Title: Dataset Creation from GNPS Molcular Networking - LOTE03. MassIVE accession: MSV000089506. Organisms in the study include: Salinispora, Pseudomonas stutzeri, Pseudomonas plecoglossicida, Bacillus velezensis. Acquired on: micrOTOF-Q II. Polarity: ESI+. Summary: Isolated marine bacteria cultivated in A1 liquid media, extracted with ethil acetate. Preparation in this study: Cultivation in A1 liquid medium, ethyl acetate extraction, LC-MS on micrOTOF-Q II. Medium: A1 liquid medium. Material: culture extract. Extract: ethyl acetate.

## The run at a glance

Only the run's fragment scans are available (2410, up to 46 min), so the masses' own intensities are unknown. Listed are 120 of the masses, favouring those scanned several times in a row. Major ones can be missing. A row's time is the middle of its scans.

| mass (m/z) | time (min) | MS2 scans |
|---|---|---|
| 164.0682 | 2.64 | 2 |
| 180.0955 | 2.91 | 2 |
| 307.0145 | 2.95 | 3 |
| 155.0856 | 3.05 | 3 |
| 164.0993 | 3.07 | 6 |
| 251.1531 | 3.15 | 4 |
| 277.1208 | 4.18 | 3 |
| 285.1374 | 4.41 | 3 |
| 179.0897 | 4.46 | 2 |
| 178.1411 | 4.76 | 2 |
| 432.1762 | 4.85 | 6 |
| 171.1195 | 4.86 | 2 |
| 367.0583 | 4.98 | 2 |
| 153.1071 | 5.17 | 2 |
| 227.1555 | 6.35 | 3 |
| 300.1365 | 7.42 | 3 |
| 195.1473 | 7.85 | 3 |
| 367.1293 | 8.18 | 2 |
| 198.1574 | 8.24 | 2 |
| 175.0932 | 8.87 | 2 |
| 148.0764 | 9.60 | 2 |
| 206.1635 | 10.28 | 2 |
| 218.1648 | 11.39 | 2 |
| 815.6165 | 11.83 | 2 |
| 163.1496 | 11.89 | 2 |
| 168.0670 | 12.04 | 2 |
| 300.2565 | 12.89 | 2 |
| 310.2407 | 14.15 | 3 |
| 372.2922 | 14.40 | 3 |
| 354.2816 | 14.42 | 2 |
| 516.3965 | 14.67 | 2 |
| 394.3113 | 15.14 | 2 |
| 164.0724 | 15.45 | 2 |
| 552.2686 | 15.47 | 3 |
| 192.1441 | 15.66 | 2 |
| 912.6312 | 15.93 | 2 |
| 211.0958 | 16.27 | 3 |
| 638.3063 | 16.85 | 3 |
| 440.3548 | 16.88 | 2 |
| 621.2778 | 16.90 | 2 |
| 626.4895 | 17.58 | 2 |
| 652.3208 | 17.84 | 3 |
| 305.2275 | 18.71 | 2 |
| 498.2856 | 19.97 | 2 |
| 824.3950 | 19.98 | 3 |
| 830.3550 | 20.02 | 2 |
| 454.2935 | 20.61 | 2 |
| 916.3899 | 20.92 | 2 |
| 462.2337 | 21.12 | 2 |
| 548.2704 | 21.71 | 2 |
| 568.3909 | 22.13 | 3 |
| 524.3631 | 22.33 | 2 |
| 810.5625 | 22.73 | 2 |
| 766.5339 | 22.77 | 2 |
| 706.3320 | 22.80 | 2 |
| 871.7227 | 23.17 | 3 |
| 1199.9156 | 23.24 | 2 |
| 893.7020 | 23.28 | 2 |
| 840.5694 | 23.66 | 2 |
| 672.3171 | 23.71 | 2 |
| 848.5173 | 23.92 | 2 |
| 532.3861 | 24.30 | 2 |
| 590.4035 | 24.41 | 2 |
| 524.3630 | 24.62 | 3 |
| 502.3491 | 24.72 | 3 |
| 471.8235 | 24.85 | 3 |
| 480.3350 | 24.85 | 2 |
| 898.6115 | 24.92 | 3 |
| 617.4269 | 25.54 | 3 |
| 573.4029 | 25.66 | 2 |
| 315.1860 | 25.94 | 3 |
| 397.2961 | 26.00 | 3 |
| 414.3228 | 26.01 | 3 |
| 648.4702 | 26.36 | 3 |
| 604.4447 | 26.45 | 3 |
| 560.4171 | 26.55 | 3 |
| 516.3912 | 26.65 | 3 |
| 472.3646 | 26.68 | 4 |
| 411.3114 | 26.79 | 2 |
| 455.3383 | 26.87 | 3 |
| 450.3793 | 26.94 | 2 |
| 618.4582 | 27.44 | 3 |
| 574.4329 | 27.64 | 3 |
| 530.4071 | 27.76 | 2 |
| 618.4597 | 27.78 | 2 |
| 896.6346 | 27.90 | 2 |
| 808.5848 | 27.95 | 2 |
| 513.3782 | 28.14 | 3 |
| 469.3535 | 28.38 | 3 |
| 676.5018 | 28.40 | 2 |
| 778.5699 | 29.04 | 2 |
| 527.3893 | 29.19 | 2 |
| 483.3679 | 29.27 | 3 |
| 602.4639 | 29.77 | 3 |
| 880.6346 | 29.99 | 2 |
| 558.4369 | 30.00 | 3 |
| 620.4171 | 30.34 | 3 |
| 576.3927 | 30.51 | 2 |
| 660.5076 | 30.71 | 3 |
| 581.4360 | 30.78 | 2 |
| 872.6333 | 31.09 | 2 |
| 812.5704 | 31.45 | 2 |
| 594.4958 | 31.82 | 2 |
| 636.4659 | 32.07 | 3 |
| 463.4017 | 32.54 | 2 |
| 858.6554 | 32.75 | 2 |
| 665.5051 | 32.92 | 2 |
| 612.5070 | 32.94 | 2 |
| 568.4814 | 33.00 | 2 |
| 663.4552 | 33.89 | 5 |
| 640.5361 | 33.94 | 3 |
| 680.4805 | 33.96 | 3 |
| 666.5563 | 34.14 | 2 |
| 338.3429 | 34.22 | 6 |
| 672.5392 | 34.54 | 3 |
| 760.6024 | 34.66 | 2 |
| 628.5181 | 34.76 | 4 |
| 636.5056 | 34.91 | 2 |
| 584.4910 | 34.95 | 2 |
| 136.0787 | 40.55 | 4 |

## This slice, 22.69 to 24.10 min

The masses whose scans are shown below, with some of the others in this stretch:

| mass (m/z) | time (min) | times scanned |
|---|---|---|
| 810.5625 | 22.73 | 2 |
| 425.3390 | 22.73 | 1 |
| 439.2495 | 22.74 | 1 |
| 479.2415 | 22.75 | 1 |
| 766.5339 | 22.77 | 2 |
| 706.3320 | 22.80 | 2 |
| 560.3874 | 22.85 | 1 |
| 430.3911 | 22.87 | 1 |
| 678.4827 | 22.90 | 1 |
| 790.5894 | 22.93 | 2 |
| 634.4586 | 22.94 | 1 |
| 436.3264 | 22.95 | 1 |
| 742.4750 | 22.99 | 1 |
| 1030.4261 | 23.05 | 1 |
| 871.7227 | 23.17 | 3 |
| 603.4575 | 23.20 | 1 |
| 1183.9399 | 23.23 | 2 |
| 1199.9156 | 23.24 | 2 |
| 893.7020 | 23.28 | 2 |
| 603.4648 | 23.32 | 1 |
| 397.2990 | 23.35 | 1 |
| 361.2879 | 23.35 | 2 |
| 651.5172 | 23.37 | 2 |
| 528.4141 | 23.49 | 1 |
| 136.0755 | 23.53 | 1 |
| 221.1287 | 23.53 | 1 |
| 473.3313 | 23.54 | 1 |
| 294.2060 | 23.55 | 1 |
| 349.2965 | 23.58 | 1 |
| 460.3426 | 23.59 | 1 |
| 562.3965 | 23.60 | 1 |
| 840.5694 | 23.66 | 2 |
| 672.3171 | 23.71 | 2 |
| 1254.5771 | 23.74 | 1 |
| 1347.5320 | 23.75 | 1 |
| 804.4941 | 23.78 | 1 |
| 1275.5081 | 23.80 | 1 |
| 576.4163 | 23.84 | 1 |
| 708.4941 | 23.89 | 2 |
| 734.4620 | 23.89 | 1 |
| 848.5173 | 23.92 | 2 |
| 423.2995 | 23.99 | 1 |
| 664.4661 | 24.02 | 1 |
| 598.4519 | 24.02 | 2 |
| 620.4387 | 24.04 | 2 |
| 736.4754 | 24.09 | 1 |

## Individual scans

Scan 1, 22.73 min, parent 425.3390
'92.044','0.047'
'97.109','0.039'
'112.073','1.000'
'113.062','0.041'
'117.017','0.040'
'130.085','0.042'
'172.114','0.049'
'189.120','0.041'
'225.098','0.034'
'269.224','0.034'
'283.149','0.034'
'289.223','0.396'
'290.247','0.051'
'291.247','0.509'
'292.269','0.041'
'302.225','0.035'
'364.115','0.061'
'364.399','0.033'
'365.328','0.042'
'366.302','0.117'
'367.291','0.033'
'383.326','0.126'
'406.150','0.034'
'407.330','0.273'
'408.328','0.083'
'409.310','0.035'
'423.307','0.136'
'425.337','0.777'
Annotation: Mass differences fit H2O to 407.330, C2H2O to 383.326. Formula: undetermined. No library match.

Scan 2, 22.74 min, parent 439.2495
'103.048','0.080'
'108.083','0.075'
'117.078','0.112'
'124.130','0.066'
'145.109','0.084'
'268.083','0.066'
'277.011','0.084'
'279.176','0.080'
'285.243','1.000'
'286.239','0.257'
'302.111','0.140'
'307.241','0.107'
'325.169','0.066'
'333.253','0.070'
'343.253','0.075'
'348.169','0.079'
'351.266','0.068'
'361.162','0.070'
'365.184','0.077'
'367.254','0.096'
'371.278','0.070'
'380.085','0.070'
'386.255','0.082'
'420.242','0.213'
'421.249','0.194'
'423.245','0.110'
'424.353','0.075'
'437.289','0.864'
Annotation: Low-mass fragments fit 108.083 C7H10N+. Formula: undetermined. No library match.

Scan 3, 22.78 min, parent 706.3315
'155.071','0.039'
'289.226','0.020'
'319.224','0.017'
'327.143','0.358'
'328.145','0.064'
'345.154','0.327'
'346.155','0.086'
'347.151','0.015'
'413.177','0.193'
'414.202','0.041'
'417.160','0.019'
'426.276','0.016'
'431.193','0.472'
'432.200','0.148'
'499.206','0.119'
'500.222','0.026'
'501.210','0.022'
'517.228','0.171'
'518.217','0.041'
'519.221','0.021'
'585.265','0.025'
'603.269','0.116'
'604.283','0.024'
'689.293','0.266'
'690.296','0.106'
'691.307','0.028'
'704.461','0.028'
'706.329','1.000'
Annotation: Tentative formulas, best first: C32H52NO16+, score 0.10. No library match.

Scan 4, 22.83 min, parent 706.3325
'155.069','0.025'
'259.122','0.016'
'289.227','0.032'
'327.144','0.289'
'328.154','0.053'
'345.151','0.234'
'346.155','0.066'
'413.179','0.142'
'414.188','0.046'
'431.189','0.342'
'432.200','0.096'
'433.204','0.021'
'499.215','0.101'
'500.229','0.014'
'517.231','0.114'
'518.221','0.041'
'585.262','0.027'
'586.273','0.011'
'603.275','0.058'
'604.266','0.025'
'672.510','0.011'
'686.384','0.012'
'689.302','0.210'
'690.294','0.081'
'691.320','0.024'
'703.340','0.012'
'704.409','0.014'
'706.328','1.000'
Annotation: Mass differences fit NH3 to 689.302. Tentative formulas, best first: C32H52NO16+, score 0.27. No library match.

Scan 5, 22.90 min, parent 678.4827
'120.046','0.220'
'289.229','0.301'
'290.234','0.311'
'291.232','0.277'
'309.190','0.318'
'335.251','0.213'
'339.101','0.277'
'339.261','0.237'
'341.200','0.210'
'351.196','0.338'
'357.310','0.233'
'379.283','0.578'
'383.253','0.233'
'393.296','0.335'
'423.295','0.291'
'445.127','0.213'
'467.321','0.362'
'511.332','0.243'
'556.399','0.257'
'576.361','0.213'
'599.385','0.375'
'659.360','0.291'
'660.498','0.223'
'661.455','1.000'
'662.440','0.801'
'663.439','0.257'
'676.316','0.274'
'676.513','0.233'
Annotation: Mass differences fit NH3 to 661.455. Formula: undetermined. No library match.

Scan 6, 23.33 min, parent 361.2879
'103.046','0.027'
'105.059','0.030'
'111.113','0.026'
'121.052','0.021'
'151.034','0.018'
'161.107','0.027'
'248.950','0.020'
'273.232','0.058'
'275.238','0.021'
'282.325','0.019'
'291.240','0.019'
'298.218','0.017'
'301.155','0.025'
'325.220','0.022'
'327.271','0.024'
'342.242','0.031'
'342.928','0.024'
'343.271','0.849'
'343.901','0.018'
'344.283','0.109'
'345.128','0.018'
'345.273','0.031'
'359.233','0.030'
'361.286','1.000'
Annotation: Tentative formulas, best first: C22H37N2O2+, score 0.26. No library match.

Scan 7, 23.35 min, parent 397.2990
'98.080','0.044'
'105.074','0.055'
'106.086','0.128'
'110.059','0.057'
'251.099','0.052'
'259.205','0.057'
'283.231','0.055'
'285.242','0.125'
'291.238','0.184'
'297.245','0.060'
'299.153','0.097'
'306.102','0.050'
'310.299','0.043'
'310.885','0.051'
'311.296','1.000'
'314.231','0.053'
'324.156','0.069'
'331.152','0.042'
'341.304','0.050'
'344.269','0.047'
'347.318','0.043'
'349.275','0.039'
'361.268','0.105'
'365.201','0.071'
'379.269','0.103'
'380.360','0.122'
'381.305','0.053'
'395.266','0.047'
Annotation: Mass differences fit C3H2O3 to 311.296. Low-mass fragments fit 106.086 C4H12NO2+. Formula: undetermined. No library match.

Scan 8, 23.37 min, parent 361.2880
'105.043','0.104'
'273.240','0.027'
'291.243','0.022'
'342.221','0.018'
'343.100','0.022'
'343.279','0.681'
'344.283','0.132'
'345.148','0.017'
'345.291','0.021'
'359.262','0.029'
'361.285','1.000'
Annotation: Mass differences fit H2O to 343.279. Tentative formulas, best first: C20H42O3P+, score 0.30. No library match.

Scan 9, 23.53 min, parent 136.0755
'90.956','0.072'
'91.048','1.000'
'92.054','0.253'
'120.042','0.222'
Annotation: Ion formula C8H10NO+; adduct and structure open. Much of the strong signal is not assigned to this ion.

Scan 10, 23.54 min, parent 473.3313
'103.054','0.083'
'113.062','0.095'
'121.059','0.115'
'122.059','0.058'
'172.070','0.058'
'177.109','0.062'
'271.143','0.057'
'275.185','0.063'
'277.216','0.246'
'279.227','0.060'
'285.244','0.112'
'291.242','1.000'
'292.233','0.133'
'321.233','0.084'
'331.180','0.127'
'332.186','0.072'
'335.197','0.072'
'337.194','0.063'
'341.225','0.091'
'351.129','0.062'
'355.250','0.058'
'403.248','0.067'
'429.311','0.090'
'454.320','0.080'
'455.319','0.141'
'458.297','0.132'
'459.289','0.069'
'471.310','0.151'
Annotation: Mass differences fit H2O to 455.319. Low-mass fragments fit 172.070 C6H10N3O3+, 113.062 C6H9O2+. Formula: undetermined. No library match.

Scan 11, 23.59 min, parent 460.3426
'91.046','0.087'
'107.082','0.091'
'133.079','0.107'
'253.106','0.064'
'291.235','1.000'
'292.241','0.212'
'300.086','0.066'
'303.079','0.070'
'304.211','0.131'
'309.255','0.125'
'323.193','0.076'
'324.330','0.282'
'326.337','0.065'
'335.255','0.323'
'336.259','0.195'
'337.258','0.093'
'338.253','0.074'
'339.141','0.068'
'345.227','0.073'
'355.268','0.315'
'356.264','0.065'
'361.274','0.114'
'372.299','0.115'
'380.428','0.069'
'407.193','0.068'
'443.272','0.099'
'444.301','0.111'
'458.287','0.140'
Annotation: Best ion formula, uncertain: C28H46NO4+.
Peaks: 291.235 C19H31O2+ (C9H15NO2 lost); 309.255 C23H33+ (C5H13NO4 lost); 324.330 C21H42NO+ (C7H4O3 lost); 335.255 C21H35O3+ (C7H11NO lost); 361.274 C23H37O3+ (C5H9NO lost)

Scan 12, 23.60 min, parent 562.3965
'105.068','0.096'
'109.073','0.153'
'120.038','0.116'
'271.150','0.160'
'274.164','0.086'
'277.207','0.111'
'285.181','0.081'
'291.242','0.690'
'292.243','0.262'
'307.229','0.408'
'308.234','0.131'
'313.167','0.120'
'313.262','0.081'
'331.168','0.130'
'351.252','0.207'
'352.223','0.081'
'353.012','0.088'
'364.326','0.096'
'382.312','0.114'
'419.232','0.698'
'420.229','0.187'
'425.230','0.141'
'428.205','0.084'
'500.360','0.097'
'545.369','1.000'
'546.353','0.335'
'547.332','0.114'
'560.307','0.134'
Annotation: Mass differences fit NH3 to 545.369. Formula: undetermined. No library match.

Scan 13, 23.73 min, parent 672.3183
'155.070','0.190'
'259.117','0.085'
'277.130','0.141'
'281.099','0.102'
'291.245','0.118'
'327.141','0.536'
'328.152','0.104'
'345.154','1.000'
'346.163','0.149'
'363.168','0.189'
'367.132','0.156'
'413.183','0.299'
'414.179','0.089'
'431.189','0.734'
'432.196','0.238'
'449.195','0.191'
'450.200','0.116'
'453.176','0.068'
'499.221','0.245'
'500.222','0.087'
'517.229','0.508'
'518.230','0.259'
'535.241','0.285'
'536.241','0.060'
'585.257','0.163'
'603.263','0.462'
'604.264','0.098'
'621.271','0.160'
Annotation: Tentative formulas, best first: C32H51NO12P+, score 0.24; C39H46NO9+, score 0.13. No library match.

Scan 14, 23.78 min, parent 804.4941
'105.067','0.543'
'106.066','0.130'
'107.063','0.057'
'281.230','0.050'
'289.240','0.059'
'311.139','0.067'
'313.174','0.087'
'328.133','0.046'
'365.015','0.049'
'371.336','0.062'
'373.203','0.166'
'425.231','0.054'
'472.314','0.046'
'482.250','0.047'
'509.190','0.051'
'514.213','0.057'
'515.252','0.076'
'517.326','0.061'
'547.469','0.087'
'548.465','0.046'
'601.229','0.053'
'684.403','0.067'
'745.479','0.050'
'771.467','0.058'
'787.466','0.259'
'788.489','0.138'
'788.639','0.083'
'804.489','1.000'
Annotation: Mass differences fit NH3 to 787.466. Formula: undetermined. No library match.

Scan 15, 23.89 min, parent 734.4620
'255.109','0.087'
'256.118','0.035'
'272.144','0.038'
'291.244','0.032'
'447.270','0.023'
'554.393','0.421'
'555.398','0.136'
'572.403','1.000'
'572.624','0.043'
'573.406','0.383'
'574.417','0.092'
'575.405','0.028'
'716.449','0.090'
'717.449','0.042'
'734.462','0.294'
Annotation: Mass differences fit C6H10O5 to 572.403, C6H12O6 to 554.393. Tentative formulas, best first: C44H64NO8+, score 0.41; C39H64N3O10+, score 0.21. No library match.

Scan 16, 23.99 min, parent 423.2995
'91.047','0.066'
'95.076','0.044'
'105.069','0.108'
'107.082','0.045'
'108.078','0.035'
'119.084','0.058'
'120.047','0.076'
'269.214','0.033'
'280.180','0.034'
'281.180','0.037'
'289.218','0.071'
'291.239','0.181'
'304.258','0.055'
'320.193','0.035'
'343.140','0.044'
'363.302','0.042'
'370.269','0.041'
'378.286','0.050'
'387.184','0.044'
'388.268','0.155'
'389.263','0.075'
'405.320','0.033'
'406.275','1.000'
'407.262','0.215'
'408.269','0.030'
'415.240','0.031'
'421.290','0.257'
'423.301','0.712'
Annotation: Mass differences fit NH3 to 406.275. Tentative formulas, best first: C22H39N4O4+, score 0.44. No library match.

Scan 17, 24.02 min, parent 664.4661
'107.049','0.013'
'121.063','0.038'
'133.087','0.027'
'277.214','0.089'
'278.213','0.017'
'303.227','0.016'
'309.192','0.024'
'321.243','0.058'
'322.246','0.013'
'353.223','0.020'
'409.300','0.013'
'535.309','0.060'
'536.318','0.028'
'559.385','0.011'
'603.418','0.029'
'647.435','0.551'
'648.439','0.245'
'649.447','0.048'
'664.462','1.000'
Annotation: Ion formula C34H66NO11+; adduct and structure open. Class: Benzene and substituted derivatives.
Peaks: 133.087 C6H13O3+; 277.214 C18H29O2+; 309.192 C14H29O7+; 321.243 C20H33O3+; 535.309 C26H47O11+ (C8H19N lost); 603.418 C32H59O10+ (C2H7NO lost); 647.435 C34H63O11+ (NH3 lost); 664.462 C34H66NO11+ (precursor)

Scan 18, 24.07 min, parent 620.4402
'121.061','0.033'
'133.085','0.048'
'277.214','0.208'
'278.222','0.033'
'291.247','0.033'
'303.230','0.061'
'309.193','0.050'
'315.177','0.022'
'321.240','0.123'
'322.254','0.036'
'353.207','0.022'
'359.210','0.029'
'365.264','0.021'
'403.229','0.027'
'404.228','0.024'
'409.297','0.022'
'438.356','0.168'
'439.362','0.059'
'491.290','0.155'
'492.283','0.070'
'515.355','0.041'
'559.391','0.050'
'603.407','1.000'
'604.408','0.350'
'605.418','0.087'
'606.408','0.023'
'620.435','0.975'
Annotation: Best ion formula, uncertain: C32H62NO10+.
Peaks: 133.085 C6H13O3+; 277.214 C18H29O2+; 303.230 C20H31O2+; 309.193 C14H29O7+; 321.240 C20H33O3+; 438.356 C26H48NO4+ (C6H14O6 lost); 491.290 C24H43O10+ (C8H19N lost); 492.283 C23H42NO10+ (C9H20 lost); 515.355 C28H51O8+ (C4H11NO2 lost); 559.391 C30H55O9+ (C2H7NO lost); 603.407 C32H59O10+ (NH3 lost); 620.435 C32H62NO10+ (precursor)

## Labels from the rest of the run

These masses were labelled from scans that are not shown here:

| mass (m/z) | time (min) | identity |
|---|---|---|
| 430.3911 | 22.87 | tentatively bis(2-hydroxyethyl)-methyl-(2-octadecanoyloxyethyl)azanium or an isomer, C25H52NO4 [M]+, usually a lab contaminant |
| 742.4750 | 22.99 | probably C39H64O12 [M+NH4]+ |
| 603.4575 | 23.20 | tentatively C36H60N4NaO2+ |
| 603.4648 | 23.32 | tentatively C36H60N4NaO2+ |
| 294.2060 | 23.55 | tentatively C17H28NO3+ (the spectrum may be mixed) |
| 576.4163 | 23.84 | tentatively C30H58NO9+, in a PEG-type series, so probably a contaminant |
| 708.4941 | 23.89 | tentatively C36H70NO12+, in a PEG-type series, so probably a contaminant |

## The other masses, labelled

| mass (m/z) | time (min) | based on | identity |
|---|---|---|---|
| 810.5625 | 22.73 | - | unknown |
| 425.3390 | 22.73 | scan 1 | unknown |
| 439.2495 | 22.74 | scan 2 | unknown |
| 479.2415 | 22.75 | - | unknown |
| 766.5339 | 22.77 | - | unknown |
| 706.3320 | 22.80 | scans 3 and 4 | unknown |
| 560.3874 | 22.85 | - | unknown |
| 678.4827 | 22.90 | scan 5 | unknown |
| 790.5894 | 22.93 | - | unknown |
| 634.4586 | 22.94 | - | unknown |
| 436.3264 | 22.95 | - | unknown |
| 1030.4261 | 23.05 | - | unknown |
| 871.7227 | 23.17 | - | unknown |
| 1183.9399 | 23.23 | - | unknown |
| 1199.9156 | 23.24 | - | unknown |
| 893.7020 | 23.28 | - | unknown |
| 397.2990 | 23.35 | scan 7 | unknown |
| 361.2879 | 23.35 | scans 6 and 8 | unknown |
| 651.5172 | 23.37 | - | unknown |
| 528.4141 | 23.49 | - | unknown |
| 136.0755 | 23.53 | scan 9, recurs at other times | probably C8H10NO+ (the spectrum may be mixed) (perhaps background, or a peak's tail) |
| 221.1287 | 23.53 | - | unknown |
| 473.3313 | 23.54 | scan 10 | unknown |
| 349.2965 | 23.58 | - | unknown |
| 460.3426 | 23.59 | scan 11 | tentatively C28H46NO4+ |
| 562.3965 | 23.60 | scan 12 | unknown |
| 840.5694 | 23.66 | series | likely an ethoxylated polymer, in a series 44.026 Da apart in neutral mass |
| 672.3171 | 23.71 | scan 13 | unknown |
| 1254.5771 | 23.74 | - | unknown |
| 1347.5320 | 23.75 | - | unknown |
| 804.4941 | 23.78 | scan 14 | unknown |
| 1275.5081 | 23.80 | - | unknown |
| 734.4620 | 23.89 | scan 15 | unknown |
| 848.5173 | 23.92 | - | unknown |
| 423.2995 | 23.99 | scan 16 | unknown |
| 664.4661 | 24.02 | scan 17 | C34H66NO11+, in a PEG-type series, so probably a contaminant |
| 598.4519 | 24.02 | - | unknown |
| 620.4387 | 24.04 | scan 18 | tentatively C32H62NO10+, in a PEG-type series, so probably a contaminant |
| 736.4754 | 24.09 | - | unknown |